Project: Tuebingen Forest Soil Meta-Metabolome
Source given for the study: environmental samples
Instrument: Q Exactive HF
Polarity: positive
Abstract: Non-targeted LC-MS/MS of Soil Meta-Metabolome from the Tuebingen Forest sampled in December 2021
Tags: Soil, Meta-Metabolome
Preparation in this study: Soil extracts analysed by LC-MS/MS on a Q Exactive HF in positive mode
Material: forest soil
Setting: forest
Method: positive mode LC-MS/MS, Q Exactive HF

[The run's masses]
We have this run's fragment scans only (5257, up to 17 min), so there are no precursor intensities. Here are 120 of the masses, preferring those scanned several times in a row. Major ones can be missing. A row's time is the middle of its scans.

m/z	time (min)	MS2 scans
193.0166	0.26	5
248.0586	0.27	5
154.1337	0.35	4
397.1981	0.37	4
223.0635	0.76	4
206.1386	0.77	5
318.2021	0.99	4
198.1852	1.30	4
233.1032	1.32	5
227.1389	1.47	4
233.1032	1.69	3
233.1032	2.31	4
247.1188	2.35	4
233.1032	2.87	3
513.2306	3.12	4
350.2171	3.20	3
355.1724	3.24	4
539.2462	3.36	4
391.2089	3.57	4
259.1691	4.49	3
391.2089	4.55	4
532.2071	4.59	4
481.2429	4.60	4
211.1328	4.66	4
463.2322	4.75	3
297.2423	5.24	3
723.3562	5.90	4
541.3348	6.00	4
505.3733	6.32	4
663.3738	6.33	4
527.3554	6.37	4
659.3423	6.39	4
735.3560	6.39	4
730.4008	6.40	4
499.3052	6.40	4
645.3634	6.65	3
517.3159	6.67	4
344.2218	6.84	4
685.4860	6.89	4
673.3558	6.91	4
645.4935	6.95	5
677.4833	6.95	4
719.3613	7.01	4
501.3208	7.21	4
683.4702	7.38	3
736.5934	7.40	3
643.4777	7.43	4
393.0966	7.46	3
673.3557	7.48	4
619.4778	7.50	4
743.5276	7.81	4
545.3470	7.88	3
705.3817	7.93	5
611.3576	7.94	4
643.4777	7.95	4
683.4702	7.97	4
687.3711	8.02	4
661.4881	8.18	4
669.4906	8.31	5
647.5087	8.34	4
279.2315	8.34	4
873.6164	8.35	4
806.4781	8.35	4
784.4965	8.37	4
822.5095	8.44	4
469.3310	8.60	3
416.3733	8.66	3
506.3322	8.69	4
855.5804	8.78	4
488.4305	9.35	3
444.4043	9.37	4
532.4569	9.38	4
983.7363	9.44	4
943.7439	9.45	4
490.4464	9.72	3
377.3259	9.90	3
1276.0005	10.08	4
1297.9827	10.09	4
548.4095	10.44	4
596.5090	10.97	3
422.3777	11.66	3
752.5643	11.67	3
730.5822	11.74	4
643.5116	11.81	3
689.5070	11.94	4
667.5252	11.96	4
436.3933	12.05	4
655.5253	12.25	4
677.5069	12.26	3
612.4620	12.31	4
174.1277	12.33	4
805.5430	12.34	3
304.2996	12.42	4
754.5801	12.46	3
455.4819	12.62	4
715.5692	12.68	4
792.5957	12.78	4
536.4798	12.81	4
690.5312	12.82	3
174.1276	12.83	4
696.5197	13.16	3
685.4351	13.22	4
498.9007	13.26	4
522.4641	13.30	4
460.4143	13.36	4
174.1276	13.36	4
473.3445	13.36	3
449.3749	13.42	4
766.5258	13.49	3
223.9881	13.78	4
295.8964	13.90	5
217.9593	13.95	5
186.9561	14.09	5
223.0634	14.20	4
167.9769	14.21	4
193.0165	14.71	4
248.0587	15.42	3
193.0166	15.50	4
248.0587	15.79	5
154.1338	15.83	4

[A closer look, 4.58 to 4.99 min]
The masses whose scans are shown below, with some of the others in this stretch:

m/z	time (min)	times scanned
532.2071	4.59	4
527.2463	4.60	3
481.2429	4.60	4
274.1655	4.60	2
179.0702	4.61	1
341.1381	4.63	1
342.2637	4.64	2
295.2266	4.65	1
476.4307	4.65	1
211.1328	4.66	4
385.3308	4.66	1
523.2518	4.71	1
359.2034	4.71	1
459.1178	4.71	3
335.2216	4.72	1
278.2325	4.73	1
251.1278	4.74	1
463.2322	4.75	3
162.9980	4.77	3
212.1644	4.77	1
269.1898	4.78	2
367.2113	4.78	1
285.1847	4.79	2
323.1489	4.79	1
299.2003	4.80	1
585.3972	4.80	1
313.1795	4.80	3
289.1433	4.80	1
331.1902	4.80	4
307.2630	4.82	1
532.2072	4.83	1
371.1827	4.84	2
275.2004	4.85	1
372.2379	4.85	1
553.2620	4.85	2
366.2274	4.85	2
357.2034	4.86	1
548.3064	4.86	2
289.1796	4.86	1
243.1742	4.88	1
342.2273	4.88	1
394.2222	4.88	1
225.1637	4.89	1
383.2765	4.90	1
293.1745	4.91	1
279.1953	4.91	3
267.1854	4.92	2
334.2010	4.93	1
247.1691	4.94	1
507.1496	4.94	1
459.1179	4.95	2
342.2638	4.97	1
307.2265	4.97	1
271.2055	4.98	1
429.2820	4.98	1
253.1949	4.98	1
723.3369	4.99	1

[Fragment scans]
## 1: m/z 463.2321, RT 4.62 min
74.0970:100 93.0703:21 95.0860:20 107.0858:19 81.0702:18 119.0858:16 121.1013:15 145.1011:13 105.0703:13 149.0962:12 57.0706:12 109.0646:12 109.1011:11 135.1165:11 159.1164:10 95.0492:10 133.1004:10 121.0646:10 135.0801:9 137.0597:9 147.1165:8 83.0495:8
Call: Composition C25H35O8+; not identified further. Estimated probability 0.95.
Assigned peaks:
149.0962: C10H13O+
137.0597: C8H9O2+
135.0801: C9H11O+
121.0646: C8H9O+
119.0858: C9H11+
109.1011: C8H13+
109.0646: C7H9O+
107.0858: C8H11+
105.0703: C8H9+
95.0860: C7H11+
95.0492: C6H7O+
93.0703: C7H9+
83.0495: C5H7O+
81.0702: C6H9+
57.0706: C4H9+

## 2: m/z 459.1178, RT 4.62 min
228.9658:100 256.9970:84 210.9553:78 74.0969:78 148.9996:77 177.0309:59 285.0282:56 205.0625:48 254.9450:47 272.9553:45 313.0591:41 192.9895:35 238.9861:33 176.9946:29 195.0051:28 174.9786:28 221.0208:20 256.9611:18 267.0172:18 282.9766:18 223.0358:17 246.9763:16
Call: By mass alone: 74.0969 C4H12N+.

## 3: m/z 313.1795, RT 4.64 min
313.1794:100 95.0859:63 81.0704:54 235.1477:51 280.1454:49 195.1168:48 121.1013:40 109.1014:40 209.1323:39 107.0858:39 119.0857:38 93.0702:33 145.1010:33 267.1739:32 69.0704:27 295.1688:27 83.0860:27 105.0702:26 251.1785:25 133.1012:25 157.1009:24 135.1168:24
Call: Composition C20H25O3+; not identified further. A better scan would help confirm this. Estimated probability 0.98.
Assigned peaks:
313.1794: precursor
295.1688: C20H23O2+
280.1454: C19H20O2+•
267.1739: C19H23O+
235.1477: C18H19+
209.1323: C16H17+
195.1168: C15H15+
157.1009: C12H13+
119.0857: C9H11+
109.1014: C8H13+
107.0858: C8H11+
105.0702: C8H9+
95.0859: C7H11+
93.0702: C7H9+
83.0860: C6H11+
81.0704: C6H9+
69.0704: C5H9+

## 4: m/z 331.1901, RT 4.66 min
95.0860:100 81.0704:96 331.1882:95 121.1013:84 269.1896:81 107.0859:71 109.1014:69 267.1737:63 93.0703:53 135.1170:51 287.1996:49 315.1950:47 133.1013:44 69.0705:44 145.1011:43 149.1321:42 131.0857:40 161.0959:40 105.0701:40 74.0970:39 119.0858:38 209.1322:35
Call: Precursor loses CH2O2 + H2O to 267.1737. By mass alone: 161.0959 C11H13O+, 149.1321 C11H17+, 119.0858 C9H11+, 109.1014 C8H13+, 107.0859 C8H11+, 105.0701 C8H9+, 95.0860 C7H11+, 93.0703 C7H9+, 81.0704 C6H9+.

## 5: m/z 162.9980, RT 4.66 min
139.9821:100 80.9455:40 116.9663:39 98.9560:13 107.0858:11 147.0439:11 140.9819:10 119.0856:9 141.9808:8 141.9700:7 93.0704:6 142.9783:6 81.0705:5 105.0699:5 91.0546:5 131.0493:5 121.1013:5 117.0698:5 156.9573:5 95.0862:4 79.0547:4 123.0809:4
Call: Likely inorganic or metal-containing ion. A better scan would help confirm this. Estimated probability 0.78.

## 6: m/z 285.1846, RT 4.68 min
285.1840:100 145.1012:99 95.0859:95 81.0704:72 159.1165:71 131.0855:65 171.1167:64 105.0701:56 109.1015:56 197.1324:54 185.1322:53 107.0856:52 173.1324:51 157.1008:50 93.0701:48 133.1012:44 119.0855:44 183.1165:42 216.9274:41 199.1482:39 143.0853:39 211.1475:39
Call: Composition C19H25O2+; not identified further. Estimated probability 1.00.
Assigned peaks:
285.1840: precursor
211.1475: C16H19+
199.1482: C15H19+
197.1324: C15H17+
185.1322: C14H17+
183.1165: C14H15+
173.1324: C13H17+
171.1167: C13H15+
157.1008: C12H13+
143.0853: C11H11+
119.0855: C9H11+
109.1015: C8H13+
107.0856: C8H11+
105.0701: C8H9+
95.0859: C7H11+
93.0701: C7H9+
81.0704: C6H9+

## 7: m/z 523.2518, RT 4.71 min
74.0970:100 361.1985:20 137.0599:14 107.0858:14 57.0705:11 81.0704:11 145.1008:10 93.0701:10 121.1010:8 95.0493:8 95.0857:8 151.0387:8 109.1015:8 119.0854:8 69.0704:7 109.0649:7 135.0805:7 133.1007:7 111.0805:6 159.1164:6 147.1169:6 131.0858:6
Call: Precursor loses C6H10O5 to 361.1985. By mass alone: 151.0387 C8H7O3+, 137.0599 C8H9O2+, 135.0805 C9H11O+, 119.0854 C9H11+, 111.0805 C7H11O+, 109.1015 C8H13+, 109.0649 C7H9O+, 107.0858 C8H11+, 95.0857 C7H11+, 95.0493 C6H7O+, 93.0701 C7H9+, 81.0704 C6H9+, 69.0704 C5H9+.

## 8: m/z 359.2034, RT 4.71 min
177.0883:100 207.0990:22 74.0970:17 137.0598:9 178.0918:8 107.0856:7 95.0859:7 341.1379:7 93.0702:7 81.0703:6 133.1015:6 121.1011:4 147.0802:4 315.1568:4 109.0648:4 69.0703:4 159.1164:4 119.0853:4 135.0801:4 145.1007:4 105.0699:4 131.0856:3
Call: Ion formula probably C14H27N6O5+. This ion alone may not settle the call. Estimated probability 0.69.
Assigned peaks:
177.0883: C7H9N6+
147.0802: C10H11O+
137.0598: C8H9O2+
109.0648: C7H9O+
107.0856: C8H11+
95.0859: C7H11+
93.0702: C7H9+
81.0703: C6H9+
74.0970: C4H12N+

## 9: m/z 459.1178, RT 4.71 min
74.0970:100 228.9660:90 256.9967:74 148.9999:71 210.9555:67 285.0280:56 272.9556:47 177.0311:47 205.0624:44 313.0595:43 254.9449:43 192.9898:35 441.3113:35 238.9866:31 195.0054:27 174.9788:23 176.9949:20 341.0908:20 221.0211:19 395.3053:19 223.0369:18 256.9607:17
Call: Precursor loses C6H10O4 to 313.0595.

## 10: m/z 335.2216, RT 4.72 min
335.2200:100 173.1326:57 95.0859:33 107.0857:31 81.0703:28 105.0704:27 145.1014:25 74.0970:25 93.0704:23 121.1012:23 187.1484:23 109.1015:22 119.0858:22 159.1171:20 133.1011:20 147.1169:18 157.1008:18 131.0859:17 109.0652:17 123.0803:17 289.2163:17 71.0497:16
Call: C20H31O4+; most likely C20H30O4 as [M+H]+. No structure assigned. Estimated probability 0.84.
Assigned peaks:
335.2200: precursor
289.2163: C19H29O2+
187.1484: C14H19+
173.1326: C13H17+
157.1008: C12H13+
123.0803: C8H11O+
119.0858: C9H11+
109.1015: C8H13+
109.0652: C7H9O+
107.0857: C8H11+
105.0704: C8H9+
95.0859: C7H11+
93.0704: C7H9+
81.0703: C6H9+
71.0497: C4H7O+
Ranked candidates for C20H30O4 [M+H]+:
9,13-Epidioxy-8(14)-abieten-18-oic acid, CC(C)C12C=C3CCC4C(C)(C(=O)O)CCCC4(C)C3(CC1)OO2 0.06
C=CC1(C)CC(O)C2(CCC3C(C)(C(=O)O)CCCC3(C)C2=O)C1 0.06
C=CC(=C)C(CC1C(=C)CCC2C(C)(C(=O)O)CCCC12C)OO 0.03
not listed 0.85

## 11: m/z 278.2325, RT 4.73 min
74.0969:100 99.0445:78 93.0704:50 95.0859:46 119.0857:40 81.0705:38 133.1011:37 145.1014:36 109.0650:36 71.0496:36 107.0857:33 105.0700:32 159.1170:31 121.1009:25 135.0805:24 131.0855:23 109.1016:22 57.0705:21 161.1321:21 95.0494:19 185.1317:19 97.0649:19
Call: Ion formula probably C14H32NO4+. A better scan would help confirm this. Estimated probability 0.83.
Assigned peaks:
161.1321: C12H17+
135.0805: C9H11O+
119.0857: C9H11+
109.1016: C8H13+
109.0650: C7H9O+
107.0857: C8H11+
105.0700: C8H9+
99.0445: C5H7O2+
97.0649: C6H9O+
95.0859: C7H11+
95.0494: C6H7O+
93.0704: C7H9+
81.0705: C6H9+
74.0969: C4H12N+
71.0496: C4H7O+
57.0705: C4H9+
Ranked candidates for C14H28O4 [M+NH4]+:
undecyl 2,3-dihydroxypropanoate, CCCCCCCCCCCOC(=O)C(O)CO 0.08
dodecyl 2,2-dihydroxyacetate, CCCCCCCCCCCCOC(=O)C(O)O 0.03
not listed 0.89

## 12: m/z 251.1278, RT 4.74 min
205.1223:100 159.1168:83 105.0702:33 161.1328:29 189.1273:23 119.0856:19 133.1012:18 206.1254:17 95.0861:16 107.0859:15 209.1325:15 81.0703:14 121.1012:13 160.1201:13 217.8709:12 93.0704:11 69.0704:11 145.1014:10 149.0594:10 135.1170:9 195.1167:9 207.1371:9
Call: C14H19O4+; most likely C14H18O4 as [M+H]+. No structure assigned. Estimated probability 0.95.
Assigned peaks:
205.1223: C13H17O2+
189.1273: C13H17O+
161.1328: C12H17+
149.0594: C9H9O2+
119.0856: C9H11+
107.0859: C8H11+
105.0702: C8H9+
95.0861: C7H11+
93.0704: C7H9+
81.0703: C6H9+
69.0704: C5H9+

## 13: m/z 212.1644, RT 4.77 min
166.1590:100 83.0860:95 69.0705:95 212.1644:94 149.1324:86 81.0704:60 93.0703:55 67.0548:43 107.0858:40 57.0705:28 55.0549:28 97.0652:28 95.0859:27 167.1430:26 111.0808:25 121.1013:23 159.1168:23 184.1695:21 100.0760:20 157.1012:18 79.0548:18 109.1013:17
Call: Composition C12H22NO2+; not identified further. Estimated probability 1.00.
Assigned peaks:
212.1644: precursor
184.1695: C11H22NO+
167.1430: C11H19O+
166.1590: C11H20N+
149.1324: C11H17+
111.0808: C7H11O+
109.1013: C8H13+
107.0858: C8H11+
100.0760: C5H10NO+
97.0652: C6H9O+
95.0859: C7H11+
93.0703: C7H9+
83.0860: C6H11+
81.0704: C6H9+
79.0548: C6H7+
69.0705: C5H9+
67.0548: C5H7+
57.0705: C4H9+
55.0549: C4H7+
Ranked candidates:
azacyclotridecane-2,13-dione, O=C1CCCCCCCCCCC(=O)N1 as [M+H]+ 0.16
12-amino-12-oxododecanoic acid, NC(=O)CCCCCCCCCCC(=O)O as [M+H-H2O]+ (in silico) 0.09
not listed 0.75

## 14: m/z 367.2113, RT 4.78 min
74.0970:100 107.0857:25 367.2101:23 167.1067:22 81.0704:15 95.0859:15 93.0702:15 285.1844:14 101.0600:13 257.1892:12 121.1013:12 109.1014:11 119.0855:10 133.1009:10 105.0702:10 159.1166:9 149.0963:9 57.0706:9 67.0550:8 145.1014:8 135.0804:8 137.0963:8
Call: C20H31O6+; most likely C20H30O6 as [M+H]+. No structure assigned. Estimated probability 0.82.
Assigned peaks:
367.2101: precursor
285.1844: C19H25O2+
257.1892: C18H25O+
167.1067: C10H15O2+
149.0963: C10H13O+
137.0963: C9H13O+
135.0804: C9H11O+
119.0855: C9H11+
109.1014: C8H13+
107.0857: C8H11+
105.0702: C8H9+
101.0600: C5H9O2+
95.0859: C7H11+
93.0702: C7H9+
81.0704: C6H9+
67.0550: C5H7+
57.0706: C4H9+

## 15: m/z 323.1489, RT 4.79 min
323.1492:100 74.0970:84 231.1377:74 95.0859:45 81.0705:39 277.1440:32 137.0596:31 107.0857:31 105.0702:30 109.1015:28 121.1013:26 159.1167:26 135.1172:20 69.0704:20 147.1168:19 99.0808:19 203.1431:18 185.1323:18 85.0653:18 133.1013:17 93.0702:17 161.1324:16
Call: Precursor loses CH2O2 to 277.1440. By mass alone: 161.1324 C12H17+, 109.1015 C8H13+, 107.0857 C8H11+, 105.0702 C8H9+, 99.0808 C6H11O+, 95.0859 C7H11+, 93.0702 C7H9+, 85.0653 C5H9O+, 69.0704 C5H9+.

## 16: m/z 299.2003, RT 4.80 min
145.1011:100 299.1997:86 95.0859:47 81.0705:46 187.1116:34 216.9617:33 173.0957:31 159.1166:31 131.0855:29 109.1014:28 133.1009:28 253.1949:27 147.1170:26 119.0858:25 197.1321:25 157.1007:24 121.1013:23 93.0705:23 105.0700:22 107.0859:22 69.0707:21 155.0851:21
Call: Composition C20H27O2+; not identified further. Estimated probability 1.00.
Assigned peaks:
299.1997: precursor
253.1949: C19H25+
197.1321: C15H17+
187.1116: C13H15O+
173.0957: C12H13O+
157.1007: C12H13+
155.0851: C12H11+
119.0858: C9H11+
109.1014: C8H13+
107.0859: C8H11+
105.0700: C8H9+
95.0859: C7H11+
93.0705: C7H9+
81.0705: C6H9+
69.0707: C5H9+
Ranked candidates for C20H28O3 [M+H-H2O]+:
CC(C)(O)c1ccc2c(c1)CCC1C(C)(C(=O)O)CCCC21C 0.14
Cafestol, CC12CCc3occc3C1CCC13CC(CCC12)C(O)(CO)C3 0.05
not listed 0.81

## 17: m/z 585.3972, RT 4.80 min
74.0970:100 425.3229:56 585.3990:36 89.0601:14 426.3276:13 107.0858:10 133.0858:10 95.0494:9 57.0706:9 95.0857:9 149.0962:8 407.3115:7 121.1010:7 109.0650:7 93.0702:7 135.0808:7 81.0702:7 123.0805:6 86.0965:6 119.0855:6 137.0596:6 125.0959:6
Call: Ion formula probably C30H58NaO9+. The call may need more than this one scan.

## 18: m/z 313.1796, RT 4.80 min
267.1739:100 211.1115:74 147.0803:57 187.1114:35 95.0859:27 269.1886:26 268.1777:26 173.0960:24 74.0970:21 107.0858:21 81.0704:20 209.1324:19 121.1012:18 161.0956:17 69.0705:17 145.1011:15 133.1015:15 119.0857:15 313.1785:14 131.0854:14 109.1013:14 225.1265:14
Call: C20H25O3+; most likely C20H24O3 as [M+H]+. No structure assigned. Estimated probability 0.71.
Assigned peaks:
313.1785: precursor
267.1739: C19H23O+
211.1115: C15H15O+
209.1324: C16H17+
187.1114: C13H15O+
173.0960: C12H13O+
161.0956: C11H13O+
147.0803: C10H11O+
119.0857: C9H11+
109.1013: C8H13+
107.0858: C8H11+
95.0859: C7H11+
81.0704: C6H9+
69.0705: C5H9+

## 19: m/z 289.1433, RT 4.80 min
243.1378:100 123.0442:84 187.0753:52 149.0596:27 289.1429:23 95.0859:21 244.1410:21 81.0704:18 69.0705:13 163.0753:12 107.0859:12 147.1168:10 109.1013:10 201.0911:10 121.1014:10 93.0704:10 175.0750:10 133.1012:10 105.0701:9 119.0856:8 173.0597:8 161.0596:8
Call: C17H21O4+; most likely C17H20O4 as [M+H]+. No structure assigned. Estimated probability 0.82.
Assigned peaks:
289.1429: precursor
243.1378: C16H19O2+
201.0911: C13H13O2+
187.0753: C12H11O2+
175.0750: C11H11O2+
173.0597: C11H9O2+
163.0753: C10H11O2+
161.0596: C10H9O2+
149.0596: C9H9O2+
123.0442: C7H7O2+
119.0856: C9H11+
109.1013: C8H13+
107.0859: C8H11+
105.0701: C8H9+
95.0859: C7H11+
93.0704: C7H9+
81.0704: C6H9+
69.0705: C5H9+

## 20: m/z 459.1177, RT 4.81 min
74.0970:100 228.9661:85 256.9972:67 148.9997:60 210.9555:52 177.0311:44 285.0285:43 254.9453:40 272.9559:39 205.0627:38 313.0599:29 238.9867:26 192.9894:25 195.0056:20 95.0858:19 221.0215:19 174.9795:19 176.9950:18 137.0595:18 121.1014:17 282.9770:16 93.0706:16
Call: Precursor loses C6H10O4 to 313.0599. By mass alone: 95.0858 C7H11+.

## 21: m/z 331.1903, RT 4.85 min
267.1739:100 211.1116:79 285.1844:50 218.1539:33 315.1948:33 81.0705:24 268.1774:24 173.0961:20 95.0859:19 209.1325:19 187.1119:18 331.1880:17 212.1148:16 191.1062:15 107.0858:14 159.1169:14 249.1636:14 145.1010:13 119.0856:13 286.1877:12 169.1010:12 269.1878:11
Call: [M+H]+ of C20H26O4; a weak lead is 15-Hydroxy-7-oxodehydroabietic acid, CC(C)(O)c1ccc2c(c1)C(=O)CC1C(C)(C(=O)O)CCCC21C or something close to it. Estimated probability 0.65. Class: Prenol lipids.
Assigned peaks:
331.1880: precursor
285.1844: C19H25O2+
267.1739: C19H23O+
249.1636: C19H21+
211.1116: C15H15O+
209.1325: C16H17+
191.1062: C12H15O2+
187.1119: C13H15O+
173.0961: C12H13O+
169.1010: C13H13+
119.0856: C9H11+
107.0858: C8H11+
95.0859: C7H11+
81.0705: C6H9+
Ranked candidates for C20H26O4 [M+H]+:
15-Hydroxy-7-oxodehydroabietic acid, CC(C)(O)c1ccc2c(c1)C(=O)CC1C(C)(C(=O)O)CCCC21C 0.24
C=C(CO)c1ccc2c(c1)C(O)CC1C(C)(C(=O)O)CCCC21C 0.12
not listed 0.64

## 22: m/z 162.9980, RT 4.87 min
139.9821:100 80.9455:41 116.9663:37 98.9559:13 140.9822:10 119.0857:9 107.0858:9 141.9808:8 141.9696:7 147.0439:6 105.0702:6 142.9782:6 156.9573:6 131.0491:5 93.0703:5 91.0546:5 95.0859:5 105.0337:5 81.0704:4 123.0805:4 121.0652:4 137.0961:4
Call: Likely inorganic or metal-containing ion. Estimated probability 0.80.

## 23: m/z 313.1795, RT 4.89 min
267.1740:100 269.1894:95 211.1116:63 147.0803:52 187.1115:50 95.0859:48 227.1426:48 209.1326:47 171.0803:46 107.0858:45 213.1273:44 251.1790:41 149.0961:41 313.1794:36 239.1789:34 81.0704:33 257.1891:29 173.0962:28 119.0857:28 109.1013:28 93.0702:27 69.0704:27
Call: Composition C20H25O3+; not identified further. Estimated probability 1.00.
Assigned peaks:
313.1794: precursor
269.1894: C19H25O+
267.1740: C19H23O+
251.1790: C19H23+
239.1789: C18H23+
227.1426: C16H19O+
213.1273: C15H17O+
211.1116: C15H15O+
209.1326: C16H17+
187.1115: C13H15O+
173.0962: C12H13O+
171.0803: C12H11O+
149.0961: C10H13O+
147.0803: C10H11O+
119.0857: C9H11+
109.1013: C8H13+
107.0858: C8H11+
95.0859: C7H11+
93.0702: C7H9+
81.0704: C6H9+
69.0704: C5H9+

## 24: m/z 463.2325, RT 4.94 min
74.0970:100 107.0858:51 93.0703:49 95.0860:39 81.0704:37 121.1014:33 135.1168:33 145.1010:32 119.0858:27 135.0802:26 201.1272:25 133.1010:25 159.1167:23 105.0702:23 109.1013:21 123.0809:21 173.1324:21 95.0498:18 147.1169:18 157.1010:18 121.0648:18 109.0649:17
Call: Composition C25H35O8+; not identified further. Estimated probability 0.95.
Assigned peaks:
201.1272: C14H17O+
173.1324: C13H17+
157.1010: C12H13+
135.0802: C9H11O+
123.0809: C8H11O+
121.0648: C8H9O+
119.0858: C9H11+
109.1013: C8H13+
109.0649: C7H9O+
107.0858: C8H11+
105.0702: C8H9+
95.0860: C7H11+
95.0498: C6H7O+
93.0703: C7H9+
81.0704: C6H9+

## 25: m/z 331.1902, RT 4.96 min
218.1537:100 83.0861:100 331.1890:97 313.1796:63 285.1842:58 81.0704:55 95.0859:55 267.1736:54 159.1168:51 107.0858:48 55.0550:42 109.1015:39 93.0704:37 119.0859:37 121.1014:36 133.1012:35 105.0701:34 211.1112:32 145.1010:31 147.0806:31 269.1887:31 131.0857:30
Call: Composition C20H27O4+; not identified further. Estimated probability 0.99.
Assigned peaks:
331.1890: precursor
313.1796: C20H25O3+
285.1842: C19H25O2+
211.1112: C15H15O+
147.0806: C10H11O+
119.0859: C9H11+
109.1015: C8H13+
107.0858: C8H11+
105.0701: C8H9+
95.0859: C7H11+
93.0704: C7H9+
83.0861: C6H11+
81.0704: C6H9+
55.0550: C4H7+

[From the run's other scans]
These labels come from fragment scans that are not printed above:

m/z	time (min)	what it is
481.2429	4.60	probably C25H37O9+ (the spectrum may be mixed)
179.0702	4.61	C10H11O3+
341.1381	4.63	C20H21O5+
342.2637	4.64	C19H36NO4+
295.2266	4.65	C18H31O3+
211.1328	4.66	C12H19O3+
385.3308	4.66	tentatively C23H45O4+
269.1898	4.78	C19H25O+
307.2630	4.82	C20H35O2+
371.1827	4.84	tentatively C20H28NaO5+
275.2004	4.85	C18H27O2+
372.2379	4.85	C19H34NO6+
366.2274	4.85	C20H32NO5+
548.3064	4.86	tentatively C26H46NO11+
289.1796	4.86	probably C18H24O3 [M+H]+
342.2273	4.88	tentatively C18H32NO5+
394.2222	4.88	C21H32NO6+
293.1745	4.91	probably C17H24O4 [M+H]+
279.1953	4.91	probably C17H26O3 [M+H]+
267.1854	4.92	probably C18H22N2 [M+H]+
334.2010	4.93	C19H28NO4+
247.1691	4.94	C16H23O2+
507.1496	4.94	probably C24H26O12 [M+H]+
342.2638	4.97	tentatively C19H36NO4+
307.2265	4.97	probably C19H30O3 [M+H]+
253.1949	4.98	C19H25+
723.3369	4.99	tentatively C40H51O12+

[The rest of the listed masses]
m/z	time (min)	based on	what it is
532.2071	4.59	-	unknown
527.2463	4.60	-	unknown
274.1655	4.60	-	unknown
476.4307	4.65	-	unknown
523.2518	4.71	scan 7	unknown
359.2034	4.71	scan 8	tentatively C14H27N6O5+
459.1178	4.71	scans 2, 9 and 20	unknown
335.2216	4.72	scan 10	probably C20H30O4 [M+H]+
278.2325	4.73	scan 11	tentatively C14H32NO4+
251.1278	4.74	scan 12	probably C14H18O4 [M+H]+
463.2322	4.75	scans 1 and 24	C25H35O8+
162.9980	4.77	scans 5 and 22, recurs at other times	probably an inorganic or metal-containing ion (perhaps background, or a peak's tail)
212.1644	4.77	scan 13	C12H22NO2+
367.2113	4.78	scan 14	probably C20H30O6 [M+H]+
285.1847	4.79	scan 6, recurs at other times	C19H25O2+ (perhaps background, or a peak's tail)
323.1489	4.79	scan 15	unknown
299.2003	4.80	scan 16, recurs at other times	C20H27O2+ (perhaps background, or a peak's tail)
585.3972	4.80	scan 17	tentatively C30H58NaO9+
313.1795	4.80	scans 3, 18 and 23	probably C20H24O3 [M+H]+
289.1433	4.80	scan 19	probably C17H20O4 [M+H]+
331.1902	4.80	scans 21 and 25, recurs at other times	tentatively 15-Hydroxy-7-oxodehydroabietic acid or an isomer, C20H26O4 [M+H]+ (perhaps background, or a peak's tail)
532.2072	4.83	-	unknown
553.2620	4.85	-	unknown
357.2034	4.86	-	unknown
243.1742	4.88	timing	probably [M+H-2H2O]+ of the molecule that gives 279.1953 (C17H26O3)
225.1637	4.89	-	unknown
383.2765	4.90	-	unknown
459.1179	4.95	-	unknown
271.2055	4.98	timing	probably [M+H-2H2O]+ of the molecule that gives 307.2265 (C19H30O3)
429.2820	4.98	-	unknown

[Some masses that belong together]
- At 4.91 min, 2 masses probably come from one molecule, C17H26O3: 279.1953 [M+H]+ and 243.1742 [M+H-2H2O]+.
- At 4.97 min, 2 masses probably come from one molecule, C19H30O3: 307.2265 [M+H]+ and 271.2055 [M+H-2H2O]+.